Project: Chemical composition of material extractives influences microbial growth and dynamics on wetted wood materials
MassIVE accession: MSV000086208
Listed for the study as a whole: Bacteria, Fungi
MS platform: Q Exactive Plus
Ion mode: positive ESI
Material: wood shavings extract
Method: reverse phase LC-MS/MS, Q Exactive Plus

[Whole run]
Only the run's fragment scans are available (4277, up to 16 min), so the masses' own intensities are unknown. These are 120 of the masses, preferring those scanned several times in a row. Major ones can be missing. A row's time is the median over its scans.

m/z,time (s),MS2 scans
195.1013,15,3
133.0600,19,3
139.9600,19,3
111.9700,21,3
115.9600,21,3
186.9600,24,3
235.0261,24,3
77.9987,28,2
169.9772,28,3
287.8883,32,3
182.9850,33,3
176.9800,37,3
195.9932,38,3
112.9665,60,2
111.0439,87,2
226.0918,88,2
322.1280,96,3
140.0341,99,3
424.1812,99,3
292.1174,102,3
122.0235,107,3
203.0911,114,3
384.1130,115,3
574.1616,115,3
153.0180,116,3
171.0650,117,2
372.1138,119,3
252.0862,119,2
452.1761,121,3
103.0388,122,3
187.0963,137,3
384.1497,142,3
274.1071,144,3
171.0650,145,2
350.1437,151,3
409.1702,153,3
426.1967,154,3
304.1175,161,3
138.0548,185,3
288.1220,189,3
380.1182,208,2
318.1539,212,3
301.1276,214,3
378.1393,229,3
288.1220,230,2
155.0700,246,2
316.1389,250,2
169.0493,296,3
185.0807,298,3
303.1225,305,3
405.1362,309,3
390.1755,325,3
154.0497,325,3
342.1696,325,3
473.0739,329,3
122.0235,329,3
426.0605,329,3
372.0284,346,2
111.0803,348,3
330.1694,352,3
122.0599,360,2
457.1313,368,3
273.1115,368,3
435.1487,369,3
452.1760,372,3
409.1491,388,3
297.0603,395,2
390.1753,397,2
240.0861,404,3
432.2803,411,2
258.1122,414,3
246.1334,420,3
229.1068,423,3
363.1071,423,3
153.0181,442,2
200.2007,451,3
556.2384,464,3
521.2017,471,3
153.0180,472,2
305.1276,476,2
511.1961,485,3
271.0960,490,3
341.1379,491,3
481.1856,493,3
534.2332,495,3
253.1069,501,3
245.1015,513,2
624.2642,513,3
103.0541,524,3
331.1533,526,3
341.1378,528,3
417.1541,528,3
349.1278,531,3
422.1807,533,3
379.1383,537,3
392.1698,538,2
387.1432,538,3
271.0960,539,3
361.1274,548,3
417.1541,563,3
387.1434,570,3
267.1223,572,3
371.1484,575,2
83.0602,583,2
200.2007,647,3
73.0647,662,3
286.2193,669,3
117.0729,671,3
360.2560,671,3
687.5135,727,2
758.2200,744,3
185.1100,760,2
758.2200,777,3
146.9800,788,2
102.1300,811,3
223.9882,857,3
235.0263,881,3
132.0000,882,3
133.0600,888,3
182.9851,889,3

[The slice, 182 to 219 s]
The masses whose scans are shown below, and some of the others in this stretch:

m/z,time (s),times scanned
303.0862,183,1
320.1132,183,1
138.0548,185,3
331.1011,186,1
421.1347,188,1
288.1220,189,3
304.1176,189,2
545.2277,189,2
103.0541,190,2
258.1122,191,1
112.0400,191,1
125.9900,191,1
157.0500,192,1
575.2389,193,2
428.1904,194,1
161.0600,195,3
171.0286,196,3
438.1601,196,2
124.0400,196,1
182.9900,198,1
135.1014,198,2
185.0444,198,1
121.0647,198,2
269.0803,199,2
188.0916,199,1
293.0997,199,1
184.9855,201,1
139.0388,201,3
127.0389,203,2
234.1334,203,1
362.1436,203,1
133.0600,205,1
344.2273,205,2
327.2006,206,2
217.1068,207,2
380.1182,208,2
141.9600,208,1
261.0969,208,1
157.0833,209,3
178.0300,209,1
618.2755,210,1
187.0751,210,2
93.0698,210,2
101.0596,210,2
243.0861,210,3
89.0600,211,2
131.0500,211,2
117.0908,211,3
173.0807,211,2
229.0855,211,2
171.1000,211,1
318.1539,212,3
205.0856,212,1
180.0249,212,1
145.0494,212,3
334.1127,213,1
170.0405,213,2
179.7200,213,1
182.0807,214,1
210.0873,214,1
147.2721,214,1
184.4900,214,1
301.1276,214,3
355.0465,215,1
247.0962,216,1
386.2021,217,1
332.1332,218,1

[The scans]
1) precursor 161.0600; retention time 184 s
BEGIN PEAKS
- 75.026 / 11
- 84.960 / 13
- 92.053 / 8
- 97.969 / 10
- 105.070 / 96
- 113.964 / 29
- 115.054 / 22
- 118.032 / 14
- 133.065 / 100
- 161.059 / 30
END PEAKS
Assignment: The ion is C10H9O2+. (p = 1.00)

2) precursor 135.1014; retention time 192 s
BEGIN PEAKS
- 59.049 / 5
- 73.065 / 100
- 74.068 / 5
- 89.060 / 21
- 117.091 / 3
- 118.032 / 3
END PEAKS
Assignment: Peaks explained: 89.060 C4H9O2+, 73.065 C4H9O+, 59.049 C3H7O+. The ion is C6H15O3+. (p = 1.00) Class: Organooxygen compounds.

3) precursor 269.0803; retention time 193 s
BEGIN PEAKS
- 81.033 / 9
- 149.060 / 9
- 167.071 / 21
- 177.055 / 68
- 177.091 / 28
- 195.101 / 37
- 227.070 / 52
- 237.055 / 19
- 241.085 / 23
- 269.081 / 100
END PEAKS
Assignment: Assigned ions: 241.085 C15H13O3+, 237.055 C15H9O3+, 227.070 C14H11O3+, 177.055 C10H9O3+. The ion is C16H13O4+. (p = 0.99)

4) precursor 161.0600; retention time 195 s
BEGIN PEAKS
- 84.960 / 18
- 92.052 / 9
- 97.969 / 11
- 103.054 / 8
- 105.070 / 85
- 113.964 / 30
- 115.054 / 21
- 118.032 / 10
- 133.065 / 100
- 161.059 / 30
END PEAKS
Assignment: The ion is C10H9O2+. (p = 1.00)

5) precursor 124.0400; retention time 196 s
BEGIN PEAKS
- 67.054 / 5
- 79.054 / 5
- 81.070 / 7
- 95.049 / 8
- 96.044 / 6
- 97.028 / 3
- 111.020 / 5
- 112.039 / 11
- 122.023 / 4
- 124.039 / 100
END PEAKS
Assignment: Mass differences fit HCN to 97.028, CO to 96.044. Small ions: 97.028 C5H5O2+, 96.044 C5H6NO+. No confident formula. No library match.

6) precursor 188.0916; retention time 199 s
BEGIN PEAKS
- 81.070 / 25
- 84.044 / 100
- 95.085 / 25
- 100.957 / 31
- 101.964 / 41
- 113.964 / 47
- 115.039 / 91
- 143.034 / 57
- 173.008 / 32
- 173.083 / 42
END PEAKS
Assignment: The ion is C8H14NO4+. (p = 0.91)

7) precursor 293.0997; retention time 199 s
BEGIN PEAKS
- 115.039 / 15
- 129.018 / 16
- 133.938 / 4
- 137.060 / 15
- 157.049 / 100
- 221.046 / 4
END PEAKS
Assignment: Small ions: 157.049 C7H9O4+, 137.060 C8H9O2+, 129.018 C5H5O4+, 115.039 C5H7O3+. No confident formula. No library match.

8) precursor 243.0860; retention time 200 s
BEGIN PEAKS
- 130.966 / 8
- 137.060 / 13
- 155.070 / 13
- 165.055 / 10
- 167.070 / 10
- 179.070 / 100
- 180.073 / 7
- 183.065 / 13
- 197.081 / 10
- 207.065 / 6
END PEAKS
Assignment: Fragments: 197.081 C10H13O4+, 183.065 C9H11O4+, 179.070 C10H11O3+, 165.055 C9H9O3+, 155.070 C8H11O3+, 137.060 C8H9O2+. Likely formula C11H14O6 ([M+H]+, ion C11H15O6+). (p = 0.97)

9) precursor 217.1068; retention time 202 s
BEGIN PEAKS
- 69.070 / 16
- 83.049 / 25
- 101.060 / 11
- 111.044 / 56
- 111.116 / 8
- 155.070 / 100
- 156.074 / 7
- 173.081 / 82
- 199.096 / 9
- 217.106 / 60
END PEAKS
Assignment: Assigned ions: 173.081 C8H13O4+, 155.070 C8H11O3+, 111.044 C6H7O2+, 101.060 C5H9O2+, 83.049 C5H7O+, 69.070 C5H9+. The ion is C10H17O5+. (p = 0.99)

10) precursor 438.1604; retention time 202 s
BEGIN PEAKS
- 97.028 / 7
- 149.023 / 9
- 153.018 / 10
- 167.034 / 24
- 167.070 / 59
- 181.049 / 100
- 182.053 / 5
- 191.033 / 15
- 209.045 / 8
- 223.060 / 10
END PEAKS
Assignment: The ion is C17H28NO12+. (p = 1.00) Class: Prenol lipids.

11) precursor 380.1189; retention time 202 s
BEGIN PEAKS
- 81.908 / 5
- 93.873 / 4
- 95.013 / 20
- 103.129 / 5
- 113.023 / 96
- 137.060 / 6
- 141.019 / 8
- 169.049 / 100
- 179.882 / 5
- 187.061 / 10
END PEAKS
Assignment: Likely formula C14H18O11 ([M+NH4]+, ion C14H22NO11+). (p = 0.98). Class: Organooxygen compounds.
Chance of each structure for C14H18O11 [M+NH4]+:
O=C(OCC(CO)OC1OC(C(=O)O)C(O)C(O)C1O)c1ccco1 (in silico) 9%
O=C(OCC(O)COC1OC(C(=O)O)C(O)C(O)C1O)c1ccco1 (in silico) 5%
other 86%

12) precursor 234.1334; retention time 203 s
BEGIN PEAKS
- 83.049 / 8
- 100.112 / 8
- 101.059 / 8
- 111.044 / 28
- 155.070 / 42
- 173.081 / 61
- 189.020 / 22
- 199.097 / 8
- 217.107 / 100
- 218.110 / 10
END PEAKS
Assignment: Fragments: 217.107 C10H17O5+, 173.081 C8H13O4+, 155.070 C8H11O3+, 111.044 C6H7O2+. The ion is C10H20NO5+. (p = 1.00)

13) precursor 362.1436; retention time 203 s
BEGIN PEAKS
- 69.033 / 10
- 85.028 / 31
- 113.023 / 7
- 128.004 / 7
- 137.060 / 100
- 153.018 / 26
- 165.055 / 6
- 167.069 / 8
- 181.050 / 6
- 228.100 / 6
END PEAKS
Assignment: Peaks explained: 137.060 C8H9O2+, 85.028 C4H5O2+. Likely formula C15H20O9 ([M+NH4]+, ion C15H24NO9+). (p = 0.84)

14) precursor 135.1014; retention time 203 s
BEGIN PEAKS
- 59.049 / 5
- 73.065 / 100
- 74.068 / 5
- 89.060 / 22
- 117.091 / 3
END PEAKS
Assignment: The ion is C6H15O3+. (p = 1.00) Class: Organooxygen compounds.

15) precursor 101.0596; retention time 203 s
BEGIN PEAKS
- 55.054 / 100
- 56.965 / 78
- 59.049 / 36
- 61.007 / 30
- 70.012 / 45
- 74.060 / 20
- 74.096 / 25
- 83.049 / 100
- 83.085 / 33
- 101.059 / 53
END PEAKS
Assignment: The ion is C5H9O2+. May be an in-source fragment. (p = 1.00)

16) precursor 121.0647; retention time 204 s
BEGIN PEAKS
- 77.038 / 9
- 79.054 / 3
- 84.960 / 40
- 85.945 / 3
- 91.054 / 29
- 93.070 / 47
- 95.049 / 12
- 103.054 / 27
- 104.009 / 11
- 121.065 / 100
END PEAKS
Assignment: The ion is C8H9O+. May be an in-source fragment. (p = 1.00)

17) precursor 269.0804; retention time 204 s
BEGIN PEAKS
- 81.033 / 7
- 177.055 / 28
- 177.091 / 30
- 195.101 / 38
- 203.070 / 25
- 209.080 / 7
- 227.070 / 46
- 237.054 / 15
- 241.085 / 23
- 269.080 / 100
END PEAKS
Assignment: The ion is C16H13O4+. (p = 0.99)

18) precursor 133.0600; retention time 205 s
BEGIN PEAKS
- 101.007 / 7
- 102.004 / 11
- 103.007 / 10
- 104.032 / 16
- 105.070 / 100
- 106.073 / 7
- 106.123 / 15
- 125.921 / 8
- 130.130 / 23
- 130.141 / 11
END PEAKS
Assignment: No confident formula. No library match.

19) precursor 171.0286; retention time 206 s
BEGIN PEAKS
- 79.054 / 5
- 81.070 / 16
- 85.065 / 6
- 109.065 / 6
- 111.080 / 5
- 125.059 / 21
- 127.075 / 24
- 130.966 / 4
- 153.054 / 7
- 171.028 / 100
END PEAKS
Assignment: The ion is C7H7O5+.

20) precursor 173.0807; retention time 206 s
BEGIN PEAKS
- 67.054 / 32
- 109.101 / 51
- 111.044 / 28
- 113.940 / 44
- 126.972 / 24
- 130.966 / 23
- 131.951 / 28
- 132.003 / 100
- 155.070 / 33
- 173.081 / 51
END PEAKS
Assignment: Mass differences fit H2O to 155.070. Tentative composition C8H13O4+. This scan alone may not settle the call.

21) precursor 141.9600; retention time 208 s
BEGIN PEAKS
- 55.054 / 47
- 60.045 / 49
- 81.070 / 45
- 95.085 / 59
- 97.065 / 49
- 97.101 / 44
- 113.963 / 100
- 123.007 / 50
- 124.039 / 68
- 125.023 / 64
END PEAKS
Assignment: No confident formula. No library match.

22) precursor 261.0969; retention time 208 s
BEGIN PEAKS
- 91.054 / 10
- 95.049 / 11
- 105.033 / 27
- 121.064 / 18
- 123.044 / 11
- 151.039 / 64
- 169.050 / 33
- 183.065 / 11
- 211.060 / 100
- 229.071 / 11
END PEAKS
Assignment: Assigned product ions: 211.060 C10H11O5+, 151.039 C8H7O3+. The ion is C11H17O7+. (p = 1.00)

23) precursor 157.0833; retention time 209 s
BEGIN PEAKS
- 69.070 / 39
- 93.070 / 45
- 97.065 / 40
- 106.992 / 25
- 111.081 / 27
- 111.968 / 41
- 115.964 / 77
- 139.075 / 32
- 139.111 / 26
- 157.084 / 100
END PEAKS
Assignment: The ion is C6H14NaO3+. This ion alone may not settle the call. Some main peaks are unassigned, so the spectrum may be mixed.

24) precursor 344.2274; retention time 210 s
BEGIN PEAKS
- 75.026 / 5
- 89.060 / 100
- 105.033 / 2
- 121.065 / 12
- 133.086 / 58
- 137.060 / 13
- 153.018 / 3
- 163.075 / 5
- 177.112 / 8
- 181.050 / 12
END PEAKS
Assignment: Tentatively heptaethylene glycol, OCCOCCOCCOCCOCCOCCOCCO (C14H30O8, [M+NH4]+). (p = 0.69). Class: Organooxygen compounds.
Chance of each structure for C14H30O8 [M+NH4]+:
heptaethylene glycol, OCCOCCOCCOCCOCCOCCOCCO 69%
other 31%

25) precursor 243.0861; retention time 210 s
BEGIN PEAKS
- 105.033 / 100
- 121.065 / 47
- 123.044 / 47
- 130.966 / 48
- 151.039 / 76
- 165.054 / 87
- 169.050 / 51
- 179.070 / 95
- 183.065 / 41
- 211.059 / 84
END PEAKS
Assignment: Likely formula C11H14O6 ([M+H]+, ion C11H15O6+). (p = 0.86)

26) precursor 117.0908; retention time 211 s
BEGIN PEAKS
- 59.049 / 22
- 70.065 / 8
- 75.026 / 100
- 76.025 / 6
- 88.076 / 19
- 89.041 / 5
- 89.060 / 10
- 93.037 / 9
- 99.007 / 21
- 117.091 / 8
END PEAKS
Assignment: Mass differences fit C2H4 to 89.060. The ion is C6H13O2+. This scan alone may not settle the call. Some main peaks are unassigned, so the spectrum may be mixed.

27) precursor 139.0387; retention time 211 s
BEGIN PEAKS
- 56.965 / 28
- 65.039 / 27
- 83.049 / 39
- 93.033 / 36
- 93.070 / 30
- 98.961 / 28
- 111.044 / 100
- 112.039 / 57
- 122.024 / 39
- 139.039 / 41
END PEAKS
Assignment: Mass differences fit CO to 111.044, CH2O2 to 93.033, C2H2O3 to 65.039. Assigned ions: 111.044 C6H7O2+, 93.033 C6H5O+, 83.049 C5H7O+, 65.039 C5H5+. The ion is C7H7O3+. May be an in-source fragment.

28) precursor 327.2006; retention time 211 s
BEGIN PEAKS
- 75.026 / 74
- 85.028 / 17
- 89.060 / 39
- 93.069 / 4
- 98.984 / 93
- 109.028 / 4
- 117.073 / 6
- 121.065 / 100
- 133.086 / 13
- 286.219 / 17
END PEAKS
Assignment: Elutes with scan 24, and the two masses fit one molecule, C14H30O8, as [M+NH4]+ there and [M+H]+ here. Fragment formulas: 133.086 C6H13O3+, 121.065 C8H9O+, 89.060 C4H9O2+, 85.028 C4H5O2+. Likely heptaethylene glycol, OCCOCCOCCOCCOCCOCCOCCO (C14H30O8, [M+H]+).

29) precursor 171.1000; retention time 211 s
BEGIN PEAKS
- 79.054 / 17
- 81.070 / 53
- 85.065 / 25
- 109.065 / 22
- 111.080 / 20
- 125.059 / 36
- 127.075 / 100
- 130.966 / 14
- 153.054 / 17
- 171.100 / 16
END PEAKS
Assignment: Small ions: 127.075 C7H11O2+, 125.059 C7H9O2+, 109.065 C7H9O+, 85.065 C5H9O+, 81.070 C6H9+. No confident formula. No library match.

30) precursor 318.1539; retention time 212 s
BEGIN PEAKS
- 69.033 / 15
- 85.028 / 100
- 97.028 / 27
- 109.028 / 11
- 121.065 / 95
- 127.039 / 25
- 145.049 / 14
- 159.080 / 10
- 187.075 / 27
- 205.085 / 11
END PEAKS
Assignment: [M+NH4]+ of Salidroside (C14H20O7); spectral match. OCC1OC(OCCc2ccc(O)cc2)C(O)C(O)C1O Ambiguous: 2-[4-(2-hydroxyethyl)phenoxy]-6-(hydroxymethyl)oxane-3,4,5-triol (OCCc1ccc(OC2OC(CO)C(O)C(O)C2O)cc1) fits too. Compound class: Organic oxygen compounds / Organooxygen compounds.

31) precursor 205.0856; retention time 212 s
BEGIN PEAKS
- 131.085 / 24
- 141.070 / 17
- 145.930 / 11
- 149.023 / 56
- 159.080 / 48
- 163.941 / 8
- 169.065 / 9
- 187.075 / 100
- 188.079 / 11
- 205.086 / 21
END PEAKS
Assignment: The ion is C12H13O3+. May be an in-source fragment. (p = 1.00)

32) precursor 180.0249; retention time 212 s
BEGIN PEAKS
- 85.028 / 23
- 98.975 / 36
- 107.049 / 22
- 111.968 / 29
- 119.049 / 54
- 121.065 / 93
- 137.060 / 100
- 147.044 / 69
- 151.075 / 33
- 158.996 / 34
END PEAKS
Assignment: Small ions: 107.049 C7H7O+, 85.028 C4H5O2+. No confident formula. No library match.

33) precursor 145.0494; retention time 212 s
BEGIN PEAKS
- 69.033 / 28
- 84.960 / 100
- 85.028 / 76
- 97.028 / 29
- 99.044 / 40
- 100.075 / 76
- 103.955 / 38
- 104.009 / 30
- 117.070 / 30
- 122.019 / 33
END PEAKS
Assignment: Mass differences fit CH2O2 to 99.044, C2H4O2 to 85.028. Fragment formulas: 99.044 C5H7O2+, 97.028 C5H5O2+, 85.028 C4H5O2+. Tentative composition C6H9O4+. Some main peaks are unassigned, so the spectrum may be mixed.

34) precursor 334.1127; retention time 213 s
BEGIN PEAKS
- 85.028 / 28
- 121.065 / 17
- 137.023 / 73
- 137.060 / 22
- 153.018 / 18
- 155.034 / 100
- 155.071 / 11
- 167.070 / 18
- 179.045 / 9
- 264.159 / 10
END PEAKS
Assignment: Assigned product ions: 155.034 C7H7O4+, 137.023 C7H5O3+. The ion is C13H20NO9+. (p = 0.99)

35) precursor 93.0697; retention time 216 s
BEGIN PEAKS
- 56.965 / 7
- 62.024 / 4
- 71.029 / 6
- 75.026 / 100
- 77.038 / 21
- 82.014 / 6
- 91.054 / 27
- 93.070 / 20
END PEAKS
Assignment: The ion is C7H9+. Some main peaks are unassigned, so the spectrum may be mixed.

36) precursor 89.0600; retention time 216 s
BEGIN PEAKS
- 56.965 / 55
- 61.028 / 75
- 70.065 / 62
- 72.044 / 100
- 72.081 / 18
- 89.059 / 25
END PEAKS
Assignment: Mass differences fit C2H4 to 61.028. Small ions: 61.028 C2H5O2+. No confident formula. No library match.

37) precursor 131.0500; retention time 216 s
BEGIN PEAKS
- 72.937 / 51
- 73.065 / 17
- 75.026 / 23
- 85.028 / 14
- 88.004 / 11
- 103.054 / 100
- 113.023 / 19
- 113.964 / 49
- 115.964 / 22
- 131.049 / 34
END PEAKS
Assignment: Mass differences fit CO to 103.054. Small ions: 103.054 C8H7+. No confident formula. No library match.

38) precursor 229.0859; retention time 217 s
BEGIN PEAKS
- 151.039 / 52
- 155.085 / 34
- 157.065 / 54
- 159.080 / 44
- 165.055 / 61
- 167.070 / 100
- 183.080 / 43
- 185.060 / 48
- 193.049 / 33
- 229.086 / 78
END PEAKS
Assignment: Mass differences fit CH2O2 to 183.080, C2H2O3 to 155.085, C6H6 to 151.039. Peaks explained: 185.060 C12H9O2+, 183.080 C13H11O+, 165.055 C9H9O3+, 159.080 C11H11O+, 157.065 C11H9O+, 151.039 C8H7O3+. The ion is C14H13O3+. (p = 1.00)

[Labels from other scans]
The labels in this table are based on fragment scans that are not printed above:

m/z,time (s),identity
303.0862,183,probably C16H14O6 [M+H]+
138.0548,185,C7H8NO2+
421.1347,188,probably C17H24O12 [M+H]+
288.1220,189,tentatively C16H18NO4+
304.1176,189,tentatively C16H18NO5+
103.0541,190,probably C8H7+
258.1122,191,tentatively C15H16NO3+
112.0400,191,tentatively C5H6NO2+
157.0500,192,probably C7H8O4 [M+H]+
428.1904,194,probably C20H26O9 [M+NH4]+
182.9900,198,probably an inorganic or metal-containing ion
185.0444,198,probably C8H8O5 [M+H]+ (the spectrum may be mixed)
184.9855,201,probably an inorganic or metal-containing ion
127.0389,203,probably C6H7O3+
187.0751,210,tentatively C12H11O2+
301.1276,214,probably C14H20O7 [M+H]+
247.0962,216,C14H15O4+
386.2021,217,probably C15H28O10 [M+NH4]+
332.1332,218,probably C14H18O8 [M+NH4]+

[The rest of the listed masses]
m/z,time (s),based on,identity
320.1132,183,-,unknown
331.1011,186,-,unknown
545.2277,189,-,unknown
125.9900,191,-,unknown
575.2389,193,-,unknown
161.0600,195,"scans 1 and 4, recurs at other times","C10H9O2+ (perhaps background, or a peak's tail)"
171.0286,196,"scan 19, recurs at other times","probably C7H7O5+ (perhaps background, or a peak's tail)"
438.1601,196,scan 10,C17H28NO12+
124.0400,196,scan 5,unknown
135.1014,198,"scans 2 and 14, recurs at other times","C6H15O3+ (perhaps background, or a peak's tail)"
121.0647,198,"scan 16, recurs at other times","C8H9O+ (perhaps background, or a peak's tail)"
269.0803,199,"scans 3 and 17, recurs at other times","C16H13O4+ (perhaps background, or a peak's tail)"
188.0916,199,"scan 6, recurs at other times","C8H14NO4+ (perhaps background, or a peak's tail)"
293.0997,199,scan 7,unknown
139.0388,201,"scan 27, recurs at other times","probably C7H7O3+ (perhaps background, or a peak's tail)"
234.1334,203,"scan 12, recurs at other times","C10H20NO5+ (perhaps background, or a peak's tail)"
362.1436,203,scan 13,probably C15H20O9 [M+NH4]+
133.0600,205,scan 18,unknown
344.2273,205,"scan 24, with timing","probably [M+NH4]+ of the molecule that gives 327.2006 (likely heptaethylene glycol), usually a lab contaminant"
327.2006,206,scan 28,"likely heptaethylene glycol, C14H30O8 [M+H]+, usually a lab contaminant"
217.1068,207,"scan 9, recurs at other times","C10H17O5+ (perhaps background, or a peak's tail)"
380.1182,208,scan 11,probably C14H18O11 [M+NH4]+
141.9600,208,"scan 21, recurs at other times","unknown (perhaps background, or a peak's tail)"
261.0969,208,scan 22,C11H17O7+
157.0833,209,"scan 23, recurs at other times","probably C6H14NaO3+ (the spectrum may be mixed) (perhaps background, or a peak's tail)"
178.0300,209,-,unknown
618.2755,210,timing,probably [2M+NH4]+ of the molecule that gives 318.1539 (putatively Salidroside or an isomer)
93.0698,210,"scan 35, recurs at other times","probably C7H9+ (the spectrum may be mixed) (perhaps background, or a peak's tail)"
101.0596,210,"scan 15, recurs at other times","C5H9O2+ (perhaps background, or a peak's tail)"
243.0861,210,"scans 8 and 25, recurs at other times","probably C11H14O6 [M+H]+ (perhaps background, or a peak's tail)"
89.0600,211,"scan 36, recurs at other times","unknown (perhaps background, or a peak's tail)"
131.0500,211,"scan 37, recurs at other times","unknown (perhaps background, or a peak's tail)"
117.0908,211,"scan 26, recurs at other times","probably C6H13O2+ (the spectrum may be mixed) (perhaps background, or a peak's tail)"
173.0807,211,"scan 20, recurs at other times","tentatively C8H13O4+ (perhaps background, or a peak's tail)"
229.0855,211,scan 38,C14H13O3+
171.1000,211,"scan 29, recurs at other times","unknown (perhaps background, or a peak's tail)"
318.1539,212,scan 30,"putatively Salidroside or an isomer, C14H20O7 [M+NH4]+"
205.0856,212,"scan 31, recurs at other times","C12H13O3+ (perhaps background, or a peak's tail)"
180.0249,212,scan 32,unknown
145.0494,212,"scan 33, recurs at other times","tentatively C6H9O4+ (the spectrum may be mixed) (perhaps background, or a peak's tail)"
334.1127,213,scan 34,C13H20NO9+
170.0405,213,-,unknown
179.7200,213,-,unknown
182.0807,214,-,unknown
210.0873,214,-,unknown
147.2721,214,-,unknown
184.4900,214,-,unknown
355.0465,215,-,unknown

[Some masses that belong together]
- At 206 s, 2 masses probably come from one molecule, likely heptaethylene glycol (C14H30O8), usually a lab contaminant: 327.2006 [M+H]+ and 344.2273 [M+NH4]+.
- At 212 s, 2 masses probably come from one molecule, putatively Salidroside or an isomer (C14H20O7): 318.1539 [M+NH4]+ and 618.2755 [2M+NH4]+.